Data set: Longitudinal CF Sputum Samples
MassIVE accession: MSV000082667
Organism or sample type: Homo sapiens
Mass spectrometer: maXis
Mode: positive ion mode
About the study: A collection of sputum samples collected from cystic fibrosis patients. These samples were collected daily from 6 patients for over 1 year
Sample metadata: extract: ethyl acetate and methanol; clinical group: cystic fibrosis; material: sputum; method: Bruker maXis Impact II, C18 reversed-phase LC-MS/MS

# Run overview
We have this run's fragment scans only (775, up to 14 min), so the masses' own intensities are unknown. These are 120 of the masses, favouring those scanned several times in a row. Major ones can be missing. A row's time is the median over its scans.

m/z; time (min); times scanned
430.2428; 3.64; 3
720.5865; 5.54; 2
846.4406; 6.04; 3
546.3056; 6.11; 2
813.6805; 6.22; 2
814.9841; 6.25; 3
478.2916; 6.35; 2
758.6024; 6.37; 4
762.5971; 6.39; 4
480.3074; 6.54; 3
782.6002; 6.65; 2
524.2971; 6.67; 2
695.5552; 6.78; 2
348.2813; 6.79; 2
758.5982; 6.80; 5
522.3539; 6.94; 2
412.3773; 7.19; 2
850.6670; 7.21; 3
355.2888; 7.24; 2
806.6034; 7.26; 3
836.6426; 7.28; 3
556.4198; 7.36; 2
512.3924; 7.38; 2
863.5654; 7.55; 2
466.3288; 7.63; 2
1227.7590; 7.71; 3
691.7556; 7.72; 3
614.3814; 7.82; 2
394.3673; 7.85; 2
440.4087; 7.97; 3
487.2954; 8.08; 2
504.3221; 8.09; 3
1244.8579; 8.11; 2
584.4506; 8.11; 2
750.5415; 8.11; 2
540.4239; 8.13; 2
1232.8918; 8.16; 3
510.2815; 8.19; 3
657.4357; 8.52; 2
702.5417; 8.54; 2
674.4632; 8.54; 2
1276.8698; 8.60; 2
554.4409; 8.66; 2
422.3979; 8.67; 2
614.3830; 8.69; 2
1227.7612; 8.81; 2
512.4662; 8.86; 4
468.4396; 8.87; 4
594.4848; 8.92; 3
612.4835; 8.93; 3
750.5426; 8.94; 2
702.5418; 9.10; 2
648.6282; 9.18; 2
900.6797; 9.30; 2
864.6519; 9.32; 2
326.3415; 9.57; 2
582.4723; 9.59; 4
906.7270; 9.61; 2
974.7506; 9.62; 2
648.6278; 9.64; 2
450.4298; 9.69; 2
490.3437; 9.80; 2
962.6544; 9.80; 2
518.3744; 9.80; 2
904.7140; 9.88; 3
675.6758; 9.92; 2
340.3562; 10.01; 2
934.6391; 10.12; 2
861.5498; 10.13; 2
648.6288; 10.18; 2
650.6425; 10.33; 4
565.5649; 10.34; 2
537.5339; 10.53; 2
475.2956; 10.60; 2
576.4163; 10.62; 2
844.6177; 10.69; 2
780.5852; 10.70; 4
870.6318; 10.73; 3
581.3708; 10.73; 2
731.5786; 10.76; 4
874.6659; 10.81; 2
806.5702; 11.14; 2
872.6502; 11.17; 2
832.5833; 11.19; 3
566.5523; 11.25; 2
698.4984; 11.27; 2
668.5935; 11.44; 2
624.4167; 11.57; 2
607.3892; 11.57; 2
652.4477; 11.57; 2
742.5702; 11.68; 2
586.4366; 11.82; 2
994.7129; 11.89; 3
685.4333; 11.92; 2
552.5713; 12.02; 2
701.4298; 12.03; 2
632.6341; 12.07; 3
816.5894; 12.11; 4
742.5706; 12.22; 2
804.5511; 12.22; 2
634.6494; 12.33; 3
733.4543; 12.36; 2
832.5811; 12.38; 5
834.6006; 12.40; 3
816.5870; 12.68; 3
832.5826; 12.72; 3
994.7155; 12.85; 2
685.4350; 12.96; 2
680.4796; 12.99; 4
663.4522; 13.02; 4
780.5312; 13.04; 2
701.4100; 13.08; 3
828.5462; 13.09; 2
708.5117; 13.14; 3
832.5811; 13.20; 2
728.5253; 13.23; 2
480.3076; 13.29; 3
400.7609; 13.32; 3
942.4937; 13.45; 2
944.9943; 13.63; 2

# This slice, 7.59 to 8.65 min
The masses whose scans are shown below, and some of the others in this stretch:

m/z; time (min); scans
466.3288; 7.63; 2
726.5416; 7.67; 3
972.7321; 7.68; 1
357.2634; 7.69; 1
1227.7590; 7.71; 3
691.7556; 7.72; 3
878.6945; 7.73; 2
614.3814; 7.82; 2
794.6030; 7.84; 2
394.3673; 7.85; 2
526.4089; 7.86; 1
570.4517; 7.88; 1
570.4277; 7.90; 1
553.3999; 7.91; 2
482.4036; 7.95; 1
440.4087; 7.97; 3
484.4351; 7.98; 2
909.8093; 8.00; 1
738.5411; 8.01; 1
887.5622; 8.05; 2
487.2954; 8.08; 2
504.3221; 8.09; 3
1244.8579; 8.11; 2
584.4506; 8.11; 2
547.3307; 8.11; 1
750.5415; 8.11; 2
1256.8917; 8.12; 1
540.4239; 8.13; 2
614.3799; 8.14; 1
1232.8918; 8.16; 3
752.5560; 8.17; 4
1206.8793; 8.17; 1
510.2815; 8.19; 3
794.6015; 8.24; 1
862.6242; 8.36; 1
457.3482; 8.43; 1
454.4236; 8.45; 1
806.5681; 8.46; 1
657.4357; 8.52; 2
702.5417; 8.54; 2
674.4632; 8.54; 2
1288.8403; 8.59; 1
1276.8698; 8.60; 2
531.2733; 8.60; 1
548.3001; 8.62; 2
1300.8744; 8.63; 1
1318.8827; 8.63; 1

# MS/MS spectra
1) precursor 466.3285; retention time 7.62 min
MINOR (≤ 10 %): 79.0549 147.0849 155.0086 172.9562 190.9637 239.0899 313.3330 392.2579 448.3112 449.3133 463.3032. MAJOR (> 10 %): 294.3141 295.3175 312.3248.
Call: Likely formula C23H48NO6P ([M+H]+, ion C23H49NO6P+). Confidence 0.91. Class: Glycerophospholipids.
Peaks:
392.2579 = C19H39NO5P+ (loss of C4H10O)
312.3248 = C20H42NO+
294.3141 = C20H40N+
155.0086 = C3H8O5P+
79.0549 = C6H7+
Structure candidates for C23H48NO6P [M+H]+, most likely first:
CCCCCCCCC=CCCCCCCCCNCCOP(=O)(O)OCC(O)CO (in silico): 0.09
something else: 0.91

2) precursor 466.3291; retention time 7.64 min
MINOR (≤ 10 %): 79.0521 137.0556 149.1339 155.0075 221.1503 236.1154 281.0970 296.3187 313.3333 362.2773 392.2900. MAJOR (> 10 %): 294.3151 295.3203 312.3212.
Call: Likely formula C23H48NO6P ([M+H]+, ion C23H49NO6P+). Confidence 0.94.
Peaks:
294.3151 = C20H40N+
Structure candidates for C23H48NO6P [M+H]+, most likely first:
CCCCCCCCC=CCCCCCCCCNCCOP(=O)(O)OCC(O)CO (in silico): 0.09
something else: 0.91

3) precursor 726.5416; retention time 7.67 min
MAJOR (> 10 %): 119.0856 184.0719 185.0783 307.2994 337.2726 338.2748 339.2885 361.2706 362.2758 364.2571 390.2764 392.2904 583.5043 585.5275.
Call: The ion is C41H77NO7P+. Confidence 0.99. Class: Glycerophospholipids.
Peaks:
585.5275 = C39H69O3+
583.5043 = C39H67O3+
364.2571 = C18H39NO4P+
361.2706 = C23H37O3+
339.2885 = C21H39O3+
337.2726 = C21H37O3+
307.2994 = C21H39O+
119.0856 = C9H11+

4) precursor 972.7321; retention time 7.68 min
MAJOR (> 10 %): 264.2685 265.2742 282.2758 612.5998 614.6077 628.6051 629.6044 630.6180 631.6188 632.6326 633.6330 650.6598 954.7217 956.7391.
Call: Likely formula C54H101NO13 ([M+H]+, ion C54H102NO13+). Confidence 0.98.
Peaks:
954.7217 = C54H100NO12+ (loss of H2O)
650.6598 = C46H84N+
632.6326 = C42H82NO2+
630.6180 = C42H80NO2+
629.6044 = C39H81O5+
628.6051 = C42H78NO2+
614.6077 = C38H80NO4+
282.2758 = C18H36NO+
264.2685 = C18H34N+

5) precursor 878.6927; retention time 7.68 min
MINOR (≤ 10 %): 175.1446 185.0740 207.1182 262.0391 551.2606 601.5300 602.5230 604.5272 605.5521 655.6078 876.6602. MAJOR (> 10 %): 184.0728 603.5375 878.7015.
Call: Probably PC O-44:5, C52H96NO7P, as [M+H]+. A better scan would help confirm this. Confidence 0.77.
Peaks:
878.7015 = precursor
605.5521 = C39H73O4+
603.5375 = C39H71O4+
601.5300 = C36H74O4P+

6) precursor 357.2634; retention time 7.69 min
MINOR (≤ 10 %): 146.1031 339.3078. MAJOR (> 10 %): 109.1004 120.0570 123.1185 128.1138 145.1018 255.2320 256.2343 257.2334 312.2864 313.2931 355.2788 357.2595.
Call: Ion formula probably C20H37O5+. Confidence 0.57.
Peaks:
357.2595 = precursor
255.2320 = C16H31O2+
145.1018 = C11H13+
109.1004 = C8H13+

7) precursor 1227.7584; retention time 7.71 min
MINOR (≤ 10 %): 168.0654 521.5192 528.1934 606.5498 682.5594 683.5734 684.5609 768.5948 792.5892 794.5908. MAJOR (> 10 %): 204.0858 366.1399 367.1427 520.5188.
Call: Ion formula probably C60H111N2O23+. Confidence 0.75.
Peaks:
794.5908 = C42H84NO12+
792.5892 = C46H82NO9+
768.5948 = C44H82NO9+
366.1399 = C14H24NO10+
204.0858 = C8H14NO5+
168.0654 = C8H10NO3+
Structure candidates for C60H110N2O23 [M+H]+, most likely first:
Gb4Cer d18:1/16:0, CCCCCCCCCCCCCC=CC(O)C(COC1OC(CO)C(OC2OC(CO)C(OC3OC(CO)C(O)C(OC4OC(CO)C(O)C(O)C4NC(C)=O)C3O)C(O)C2O)C(O)C1O)NC(=O)CCCCCCCCCCCCCCC: 0.14
Gb4Cer d18:0/16:1, CCCCCCC=CCCCCCCCC(=O)NC(COC1OC(CO)C(OC2OC(CO)C(OC3OC(CO)C(O)C(OC4OC(CO)C(O)C(O)C4NC(C)=O)C3O)C(O)C2O)C(O)C1O)C(O)CCCCCCCCCCCCCCC: 0.12
GA1 d18:1/16:0, CCCCCCCCCCCCCC=CC(O)C(COC1OC(CO)C(OC2OC(CO)C(OC3OC(CO)C(O)C(OC4OC(CO)C(O)C(O)C4O)C3NC(C)=O)C(O)C2O)C(O)C1O)NC(=O)CCCCCCCCCCCCCCC: 0.09
GA1 d20:1/14:0, CCCCCCCCCCCCCCCC=CC(O)C(COC1OC(CO)C(OC2OC(CO)C(OC3OC(CO)C(O)C(OC4OC(CO)C(O)C(O)C4O)C3NC(C)=O)C(O)C2O)C(O)C1O)NC(=O)CCCCCCCCCCCCC: 0.06
something else: 0.59

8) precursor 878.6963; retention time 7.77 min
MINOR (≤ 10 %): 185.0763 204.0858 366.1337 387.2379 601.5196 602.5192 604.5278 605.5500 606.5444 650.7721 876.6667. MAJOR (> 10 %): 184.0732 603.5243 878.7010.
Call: ether phosphatidylcholine; PC O-44:5; C52H96NO7P; [M+H]+. Sum composition; the individual chains are not resolved.
Peaks:
878.7010 = precursor
606.5444 = C38H72NO4+
605.5500 = C39H73O4+
601.5196 = C39H69O4+

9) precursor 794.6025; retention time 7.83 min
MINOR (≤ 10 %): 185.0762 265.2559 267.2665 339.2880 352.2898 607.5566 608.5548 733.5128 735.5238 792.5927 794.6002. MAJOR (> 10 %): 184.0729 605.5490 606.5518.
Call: A weak lead: PC O-38:5, C46H84NO7P, [M+H]+. A better scan would help confirm this. Confidence 0.60.
Peaks:
606.5518 = C35H77NO4P+
605.5490 = C39H73O4+

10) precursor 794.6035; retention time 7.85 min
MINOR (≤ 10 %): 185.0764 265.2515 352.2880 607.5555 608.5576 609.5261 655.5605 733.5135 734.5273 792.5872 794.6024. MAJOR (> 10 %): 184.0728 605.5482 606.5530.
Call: ether phosphatidylcholine; PC O-38:5; C46H84NO7P; [M+H]+. Sum composition; the individual chains are not resolved.
Peaks:
794.6024 = precursor
606.5530 = C35H77NO4P+
605.5482 = C39H73O4+

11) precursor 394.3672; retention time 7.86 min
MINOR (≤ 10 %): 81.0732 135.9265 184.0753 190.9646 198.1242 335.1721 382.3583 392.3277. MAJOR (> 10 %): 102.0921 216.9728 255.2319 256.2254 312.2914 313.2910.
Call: Ion formula probably C25H48NO2+. Confidence 0.84.
Peaks:
313.2910 = C23H37+
312.2914 = C19H38NO2+ (loss of C6H10)
256.2254 = C15H30NO2+
255.2319 = C16H31O2+
102.0921 = C5H12NO+
Structure candidates for C25H48NO2 [M]+, most likely first:
dicyclohexyl-(11-methoxy-11-oxoundecyl)-methylazanium, COC(=O)CCCCCCCCCC[N+](C)(C1CCCCC1)C1CCCCC1: 0.20
something else: 0.80

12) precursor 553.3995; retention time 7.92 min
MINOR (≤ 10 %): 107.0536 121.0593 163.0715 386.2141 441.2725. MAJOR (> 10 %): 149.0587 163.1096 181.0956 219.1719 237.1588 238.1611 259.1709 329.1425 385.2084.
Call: C34H52N2O4, [M+H]+: Antioxidant 1024 or an isomer (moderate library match). CC(C)(C)c1cc(CCC(=O)NNC(=O)CCc2cc(C(C)(C)C)c(O)c(C(C)(C)C)c2)cc(C(C)(C)C)c1O.
Peaks:
237.1588 = C13H21N2O2+
219.1719 = C15H23O+
181.0956 = C9H13N2O2+
149.0587 = C9H9O2+

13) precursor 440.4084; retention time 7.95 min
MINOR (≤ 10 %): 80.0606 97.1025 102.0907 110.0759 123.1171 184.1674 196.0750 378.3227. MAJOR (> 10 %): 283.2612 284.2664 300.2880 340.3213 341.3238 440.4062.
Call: Likely formula C27H53NO3 ([M+H]+, ion C27H54NO3+). Confidence 0.94. Class: Fatty Acyls.
Peaks:
440.4062 = precursor
340.3213 = C21H42NO2+
300.2880 = C18H38NO2+
283.2612 = C18H35O2+
123.1171 = C9H15+
102.0907 = C5H12NO+
Structure candidates for C27H53NO3 [M+H]+, most likely first:
CCCCCCCCCCCCCCCC(=O)OCCN1C(C)(C)CC(O)CC1(C)C (in silico): 0.21
something else: 0.79

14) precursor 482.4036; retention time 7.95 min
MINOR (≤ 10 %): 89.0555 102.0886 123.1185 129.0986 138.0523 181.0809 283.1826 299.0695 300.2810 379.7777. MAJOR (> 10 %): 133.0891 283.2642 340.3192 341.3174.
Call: Ion formula probably C25H56NO7+. This spectrum alone may not be enough to confirm it.

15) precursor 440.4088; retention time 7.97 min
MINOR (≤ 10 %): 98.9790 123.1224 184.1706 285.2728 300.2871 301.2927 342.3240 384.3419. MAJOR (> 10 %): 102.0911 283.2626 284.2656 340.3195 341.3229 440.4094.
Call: Likely formula C27H53NO3 ([M+H]+, ion C27H54NO3+). Confidence 0.97. Class: Fatty Acyls.
Peaks:
440.4094 = precursor
340.3195 = C21H42NO2+
300.2871 = C18H38NO2+
283.2626 = C18H35O2+
102.0911 = C5H12NO+
Structure candidates for C27H53NO3 [M+H]+, most likely first:
CCCCCCCCCCCCCCCC(=O)OCCN1C(C)(C)CC(O)CC1(C)C (in silico): 0.21
something else: 0.79

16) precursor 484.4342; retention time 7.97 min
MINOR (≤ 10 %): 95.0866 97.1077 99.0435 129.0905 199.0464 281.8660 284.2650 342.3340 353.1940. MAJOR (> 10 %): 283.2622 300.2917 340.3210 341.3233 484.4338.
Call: Ion formula probably C29H58NO4+. Confidence 0.60.
Peaks:
484.4338 = precursor
342.3340 = C21H44NO2+
340.3210 = C21H42NO2+
283.2622 = C18H35O2+
129.0905 = C7H13O2+
99.0435 = C5H7O2+
95.0866 = C7H11+

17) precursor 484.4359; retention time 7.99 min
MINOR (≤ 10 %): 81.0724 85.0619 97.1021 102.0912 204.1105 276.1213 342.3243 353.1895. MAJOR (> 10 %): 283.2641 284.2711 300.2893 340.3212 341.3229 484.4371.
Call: The ion is C29H58NO4+. Confidence 0.92. Class: Fatty Acyls.
Peaks:
484.4371 = precursor
340.3212 = C21H42NO2+
300.2893 = C18H38NO2+
283.2641 = C18H35O2+
102.0912 = C5H12NO+
97.1021 = C7H13+

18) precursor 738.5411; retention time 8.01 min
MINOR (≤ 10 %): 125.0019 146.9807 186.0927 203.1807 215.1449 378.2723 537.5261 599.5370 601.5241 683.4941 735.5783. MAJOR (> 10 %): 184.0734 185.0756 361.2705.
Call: Likely formula C42H76NO7P ([M+H]+, ion C42H77NO7P+). Confidence 0.90. Class: Glycerophospholipids.
Peaks:
683.4941 = C39H72O7P+ (loss of C3H5N)
361.2705 = C23H37O3+
203.1807 = C15H23+

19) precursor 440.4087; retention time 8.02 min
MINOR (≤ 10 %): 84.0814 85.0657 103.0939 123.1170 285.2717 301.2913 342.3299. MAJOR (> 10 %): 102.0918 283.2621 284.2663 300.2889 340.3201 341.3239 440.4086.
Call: Likely formula C27H53NO3 ([M+H]+, ion C27H54NO3+). Confidence 0.97. Class: Fatty Acyls.
Peaks:
440.4086 = precursor
340.3201 = C21H42NO2+
300.2889 = C18H38NO2+
283.2621 = C18H35O2+
102.0918 = C5H12NO+
Structure candidates for C27H53NO3 [M+H]+, most likely first:
CCCCCCCCCCCCCCCC(=O)OCCN1C(C)(C)CC(O)CC1(C)C (in silico): 0.21
something else: 0.79

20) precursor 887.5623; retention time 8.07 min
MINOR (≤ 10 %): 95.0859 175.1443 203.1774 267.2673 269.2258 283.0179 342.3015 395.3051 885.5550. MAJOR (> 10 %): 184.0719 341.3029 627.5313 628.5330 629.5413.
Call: Likely formula C47H83O13P ([M+H]+, ion C47H84O13P+). Confidence 0.96. Class: Glycerophospholipids.
Peaks:
627.5313 = C41H71O4+
341.3029 = C21H41O3+
269.2258 = C20H29+
267.2673 = C18H35O+
203.1774 = C15H23+
95.0859 = C7H11+

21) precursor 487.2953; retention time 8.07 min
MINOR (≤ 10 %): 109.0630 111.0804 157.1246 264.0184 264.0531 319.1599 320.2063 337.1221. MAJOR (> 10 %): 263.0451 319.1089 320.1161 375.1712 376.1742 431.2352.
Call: [M+H]+ of C29H43O4P; best candidate, uncertain: CC(C)(C)c1cc2c(c(C(C)(C)C)c1)OP(=O)(O)Oc1c(cc(C(C)(C)C)cc1C(C)(C)C)C2. Confidence 0.56.
Peaks:
431.2352 = C25H36O4P+ (loss of C4H8)
375.1712 = C21H28O4P+
319.1089 = C17H20O4P+
263.0451 = C13H12O4P+
Structure candidates for C29H43O4P [M+H]+, most likely first:
CC(C)(C)c1cc2c(c(C(C)(C)C)c1)OP(=O)(O)Oc1c(cc(C(C)(C)C)cc1C(C)(C)C)C2: 0.56
something else: 0.44

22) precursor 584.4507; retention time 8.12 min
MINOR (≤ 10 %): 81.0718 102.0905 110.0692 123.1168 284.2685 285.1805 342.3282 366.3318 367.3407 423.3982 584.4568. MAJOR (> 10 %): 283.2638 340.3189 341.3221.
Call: Likely formula C33H61NO7 ([M+H]+, ion C33H62NO7+). Confidence 0.87. Class: Fatty Acyls. A better scan would help confirm this.
Peaks:
584.4568 = precursor
340.3189 = C21H42NO2+
283.2638 = C18H35O2+
123.1168 = C9H15+
Structure candidates for C33H61NO7 [M+H]+, most likely first:
CCCCCCCCCCCCCCCC(=O)OCCN1C(C)(C)CC(OC(=O)CCC(=O)OCCO)CC1(C)C (in silico): 0.17
something else: 0.83

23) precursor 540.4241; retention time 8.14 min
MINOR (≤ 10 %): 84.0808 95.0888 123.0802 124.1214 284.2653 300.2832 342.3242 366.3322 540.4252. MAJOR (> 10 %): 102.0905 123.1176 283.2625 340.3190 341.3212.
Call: Likely formula C31H57NO6 ([M+H]+, ion C31H58NO6+). Confidence 0.81. Class: Fatty Acyls.
Peaks:
540.4252 = precursor
340.3190 = C21H42NO2+
283.2625 = C18H35O2+
123.1176 = C9H15+
102.0905 = C5H12NO+
Structure candidates for C31H57NO6 [M+H]+, most likely first:
CCCCCCCCCCCCCCCC(=O)OCCN1C(C)(C)CC(OC(=O)CCC(=O)O)CC1(C)C (in silico): 0.23
something else: 0.77

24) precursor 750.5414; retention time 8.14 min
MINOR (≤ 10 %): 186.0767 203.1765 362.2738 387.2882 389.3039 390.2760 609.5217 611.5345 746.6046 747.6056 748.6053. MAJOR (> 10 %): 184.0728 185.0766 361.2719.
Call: The ion is C43H77NO7P+. Confidence 0.96.
Peaks:
389.3039 = C25H41O3+
361.2719 = C23H37O3+

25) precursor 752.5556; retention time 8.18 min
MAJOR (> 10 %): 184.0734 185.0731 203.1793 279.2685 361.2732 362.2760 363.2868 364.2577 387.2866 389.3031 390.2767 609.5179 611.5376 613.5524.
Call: The ion is C43H79NO7P+. Confidence 0.99.
Peaks:
613.5524 = C41H73O3+
611.5376 = C41H71O3+
389.3031 = C25H41O3+
387.2866 = C25H39O3+
364.2577 = C18H39NO4P+
363.2868 = C23H39O3+
361.2732 = C23H37O3+
279.2685 = C19H35O+
203.1793 = C15H23+

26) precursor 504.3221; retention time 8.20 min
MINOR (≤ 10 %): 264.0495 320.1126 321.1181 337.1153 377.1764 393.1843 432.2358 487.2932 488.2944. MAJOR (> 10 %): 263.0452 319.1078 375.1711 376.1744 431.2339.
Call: Appears at about the same time as scan 21, and the two masses fit one molecule, C29H43O4P, as [M+H]+ there and [M+NH4]+ here. [M+NH4]+ of C29H43O4P; best candidate, uncertain: CC(C)(C)c1cc2c(c(C(C)(C)C)c1)OP(=O)(O)Oc1c(cc(C(C)(C)C)cc1C(C)(C)C)C2. Confidence 0.61.
Peaks:
487.2932 = C29H44O4P+ (loss of NH3)
431.2339 = C25H36O4P+ (loss of C4H11N)
375.1711 = C21H28O4P+
319.1078 = C17H20O4P+
263.0452 = C13H12O4P+
Structure candidates for C29H43O4P [M+NH4]+, most likely first:
CC(C)(C)c1cc2c(c(C(C)(C)C)c1)OP(=O)(O)Oc1c(cc(C(C)(C)C)cc1C(C)(C)C)C2: 0.61
something else: 0.39

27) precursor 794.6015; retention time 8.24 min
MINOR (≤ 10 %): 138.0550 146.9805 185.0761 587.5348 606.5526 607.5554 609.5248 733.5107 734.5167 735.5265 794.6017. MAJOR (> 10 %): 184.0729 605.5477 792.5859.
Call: A weak lead: PC O-38:5, C46H84NO7P, [M+H]+. A better scan would help confirm this. Confidence 0.65.
Peaks:
794.6017 = precursor
735.5265 = C43H76O7P+ (loss of C3H9N)
606.5526 = C35H77NO4P+
605.5477 = C39H73O4+

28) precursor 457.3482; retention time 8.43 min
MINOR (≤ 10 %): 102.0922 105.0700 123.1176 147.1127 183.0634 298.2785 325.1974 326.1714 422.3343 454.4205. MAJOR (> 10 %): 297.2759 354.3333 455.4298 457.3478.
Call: Small ions: 123.1176 C9H15+, 105.0700 C8H9+, 102.0922 C5H12NO+.

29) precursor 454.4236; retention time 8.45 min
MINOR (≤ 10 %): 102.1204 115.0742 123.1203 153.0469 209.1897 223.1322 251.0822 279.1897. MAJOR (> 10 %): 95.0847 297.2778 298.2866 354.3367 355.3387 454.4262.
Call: Ion formula probably C28H56NO3+. Confidence 0.58.
Peaks:
454.4262 = precursor
354.3367 = C22H44NO2+
297.2778 = C19H37O2+
209.1897 = C14H25O+
115.0742 = C6H11O2+
95.0847 = C7H11+

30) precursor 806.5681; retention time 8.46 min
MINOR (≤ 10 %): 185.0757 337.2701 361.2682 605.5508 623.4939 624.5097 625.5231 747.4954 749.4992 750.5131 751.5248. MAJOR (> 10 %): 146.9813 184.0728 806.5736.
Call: Likely formula C46H80NO8P ([M+H]+, ion C46H81NO8P+). Confidence 0.92. Class: Glycerophospholipids.
Peaks:
806.5736 = precursor
751.5248 = C43H76O8P+ (loss of C3H5N)
747.4954 = C43H72O8P+ (loss of C3H9N)

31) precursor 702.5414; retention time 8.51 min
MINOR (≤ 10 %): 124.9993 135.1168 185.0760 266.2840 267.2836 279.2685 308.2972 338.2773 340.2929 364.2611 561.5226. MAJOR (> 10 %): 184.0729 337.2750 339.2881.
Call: The ion is C39H77NO7P+. Confidence 0.96.
Peaks:
339.2881 = C21H39O3+

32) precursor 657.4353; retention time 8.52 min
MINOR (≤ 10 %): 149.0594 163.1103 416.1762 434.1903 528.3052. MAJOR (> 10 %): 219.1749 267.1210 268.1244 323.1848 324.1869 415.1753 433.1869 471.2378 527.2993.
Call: [M+H]+ of C39H60O8; best candidate, uncertain: CC(C)(C)c1cc(CCC(=O)OCC(CO)(CO)COC(=O)CCc2cc(C(C)(C)C)c(O)c(C(C)(C)C)c2)cc(C(C)(C)C)c1O. Confidence 0.65. Class: Benzene and substituted derivatives.
Peaks:
527.2993 = C31H43O7+
471.2378 = C27H35O7+
433.1869 = C23H29O8+
415.1753 = C23H27O7+
323.1848 = C18H27O5+
267.1210 = C14H19O5+
219.1749 = C15H23O+
163.1103 = C11H15O+
149.0594 = C9H9O2+
Structure candidates for C39H60O8 [M+H]+, most likely first:
CC(C)(C)c1cc(CCC(=O)OCC(CO)(CO)COC(=O)CCc2cc(C(C)(C)C)c(O)c(C(C)(C)C)c2)cc(C(C)(C)C)c1O: 0.65
CC(C)(C)c1cc(CCC(=O)OCC(C)(COC(=O)CCc2cc(C(C)(C)C)c(O)c(C(C)(C)C)c2)C(O)O)cc(C(C)(C)C)c1O: 0.07
something else: 0.28

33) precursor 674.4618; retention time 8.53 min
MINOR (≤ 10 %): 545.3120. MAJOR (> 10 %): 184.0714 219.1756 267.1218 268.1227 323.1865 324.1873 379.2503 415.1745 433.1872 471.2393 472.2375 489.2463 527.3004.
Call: Elutes with scan 32, and the two masses fit one molecule, C39H60O8, as [M+H]+ there and [M+NH4]+ here. Likely CC(C)(C)c1cc(CCC(=O)OCC(CO)(CO)COC(=O)CCc2cc(C(C)(C)C)c(O)c(C(C)(C)C)c2)cc(C(C)(C)C)c1O (C39H60O8, [M+NH4]+). Confidence 0.77.
Peaks:
545.3120 = C31H45O8+
489.2463 = C27H37O8+
433.1872 = C23H29O8+
323.1865 = C18H27O5+
267.1218 = C14H19O5+
219.1756 = C15H23O+
Structure candidates for C39H60O8 [M+NH4]+, most likely first:
CC(C)(C)c1cc(CCC(=O)OCC(CO)(CO)COC(=O)CCc2cc(C(C)(C)C)c(O)c(C(C)(C)C)c2)cc(C(C)(C)C)c1O: 0.77
something else: 0.23

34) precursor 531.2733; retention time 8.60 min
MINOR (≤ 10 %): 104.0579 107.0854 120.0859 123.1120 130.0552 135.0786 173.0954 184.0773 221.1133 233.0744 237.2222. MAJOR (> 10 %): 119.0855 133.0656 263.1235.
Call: Small ions: 119.0855 C9H11+, 107.0854 C8H11+.

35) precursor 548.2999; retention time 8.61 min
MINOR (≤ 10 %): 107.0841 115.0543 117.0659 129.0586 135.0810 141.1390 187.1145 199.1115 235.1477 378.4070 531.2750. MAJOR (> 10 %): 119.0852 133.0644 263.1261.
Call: Tentative formulas, best first: C25H46N3O8S+, score 0.31. Small ions: 135.0810 C9H11O+, 119.0852 C9H11+.

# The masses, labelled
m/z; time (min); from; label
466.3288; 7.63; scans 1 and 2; probably C23H48NO6P [M+H]+
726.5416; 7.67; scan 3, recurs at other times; C41H77NO7P+ (perhaps background, or a peak's tail)
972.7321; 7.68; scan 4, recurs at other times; probably C54H101NO13 [M+H]+ (perhaps background, or a peak's tail)
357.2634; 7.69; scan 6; tentatively C20H37O5+
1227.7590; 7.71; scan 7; tentatively C60H111N2O23+
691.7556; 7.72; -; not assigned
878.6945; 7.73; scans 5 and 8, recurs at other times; likely PC O-44:5, C52H96NO7P [M+H]+ (perhaps background, or a peak's tail)
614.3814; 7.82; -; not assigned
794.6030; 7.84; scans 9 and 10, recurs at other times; PC O-38:5, C46H84NO7P [M+H]+ (perhaps background, or a peak's tail)
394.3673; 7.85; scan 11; tentatively C25H48NO2+
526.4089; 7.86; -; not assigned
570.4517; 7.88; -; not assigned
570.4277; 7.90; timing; probably [M+NH4]+ of the molecule that gives 553.3999 (tentatively Antioxidant 1024 or an isomer), usually a lab contaminant
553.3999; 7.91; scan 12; tentatively Antioxidant 1024 or an isomer, C34H52N2O4 [M+H]+, usually a lab contaminant
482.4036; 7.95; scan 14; tentatively C25H56NO7+
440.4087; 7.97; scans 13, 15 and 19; probably C27H53NO3 [M+H]+
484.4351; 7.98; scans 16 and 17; tentatively C29H58NO4+
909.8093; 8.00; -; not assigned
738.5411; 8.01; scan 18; probably C42H76NO7P [M+H]+
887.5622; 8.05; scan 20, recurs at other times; probably C47H83O13P [M+H]+ (perhaps background, or a peak's tail)
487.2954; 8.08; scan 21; tentatively CC(C)(C)c1cc2c(c(C(C)(C)C)c1)OP(=O)(O)Oc1c(cc(C(C)(C)C)cc1C(C)(C)C)C2, C29H43O4P [M+H]+, usually a lab contaminant
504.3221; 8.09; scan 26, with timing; probably [M+NH4]+ of the molecule that gives 487.2954 (C29H43O4P), usually a lab contaminant
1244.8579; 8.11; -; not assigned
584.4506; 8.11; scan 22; probably C33H61NO7 [M+H]+
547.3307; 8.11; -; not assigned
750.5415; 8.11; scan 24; C43H77NO7P+
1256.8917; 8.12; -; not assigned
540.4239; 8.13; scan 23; probably C31H57NO6 [M+H]+
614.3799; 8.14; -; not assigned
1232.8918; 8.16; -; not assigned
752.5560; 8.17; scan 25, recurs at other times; C43H79NO7P+ (perhaps background, or a peak's tail)
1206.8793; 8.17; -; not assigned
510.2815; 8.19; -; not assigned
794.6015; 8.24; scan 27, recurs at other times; tentatively PC O-38:5, C46H84NO7P [M+H]+ (perhaps background, or a peak's tail)
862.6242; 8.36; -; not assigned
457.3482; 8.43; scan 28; not assigned
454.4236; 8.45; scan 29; tentatively C28H56NO3+
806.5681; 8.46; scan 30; probably C46H80NO8P [M+H]+
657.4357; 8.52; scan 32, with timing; probably [M+H]+ of the molecule that gives 674.4632 (C39H60O8), usually a lab contaminant
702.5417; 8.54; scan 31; C39H77NO7P+
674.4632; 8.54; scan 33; likely CC(C)(C)c1cc(CCC(=O)OCC(CO)(CO)COC(=O)CCc2cc(C(C)(C)C)c(O)c(C(C)(C)C)c2)cc(C(C)(C)C)c1O, C39H60O8 [M+NH4]+, usually a lab contaminant
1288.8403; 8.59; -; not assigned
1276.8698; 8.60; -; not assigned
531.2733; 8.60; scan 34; not assigned
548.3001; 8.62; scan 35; not assigned
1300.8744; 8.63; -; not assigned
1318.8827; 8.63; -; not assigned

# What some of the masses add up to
- At 7.91 min, 2 masses probably come from one molecule, tentatively Antioxidant 1024 or an isomer (C34H52N2O4), usually a lab contaminant: 553.3999 [M+H]+ and 570.4277 [M+NH4]+.
- At 8.08 min, 2 masses probably come from one molecule, tentatively CC(C)(C)c1cc2c(c(C(C)(C)C)c1)OP(=O)(O)Oc1c(cc(C(C)(C)C)cc1C(C)(C)C)C2 (C29H43O4P), usually a lab contaminant: 487.2954 [M+H]+ and 504.3221 [M+NH4]+.
- At 8.54 min, 2 masses probably come from one molecule, likely CC(C)(C)c1cc(CCC(=O)OCC(CO)(CO)COC(=O)CCc2cc(C(C)(C)C)c(O)c(C(C)(C)C)c2)cc(C(C)(C)C)c1O (C39H60O8), usually a lab contaminant: 674.4632 [M+NH4]+ and 657.4357 [M+H]+.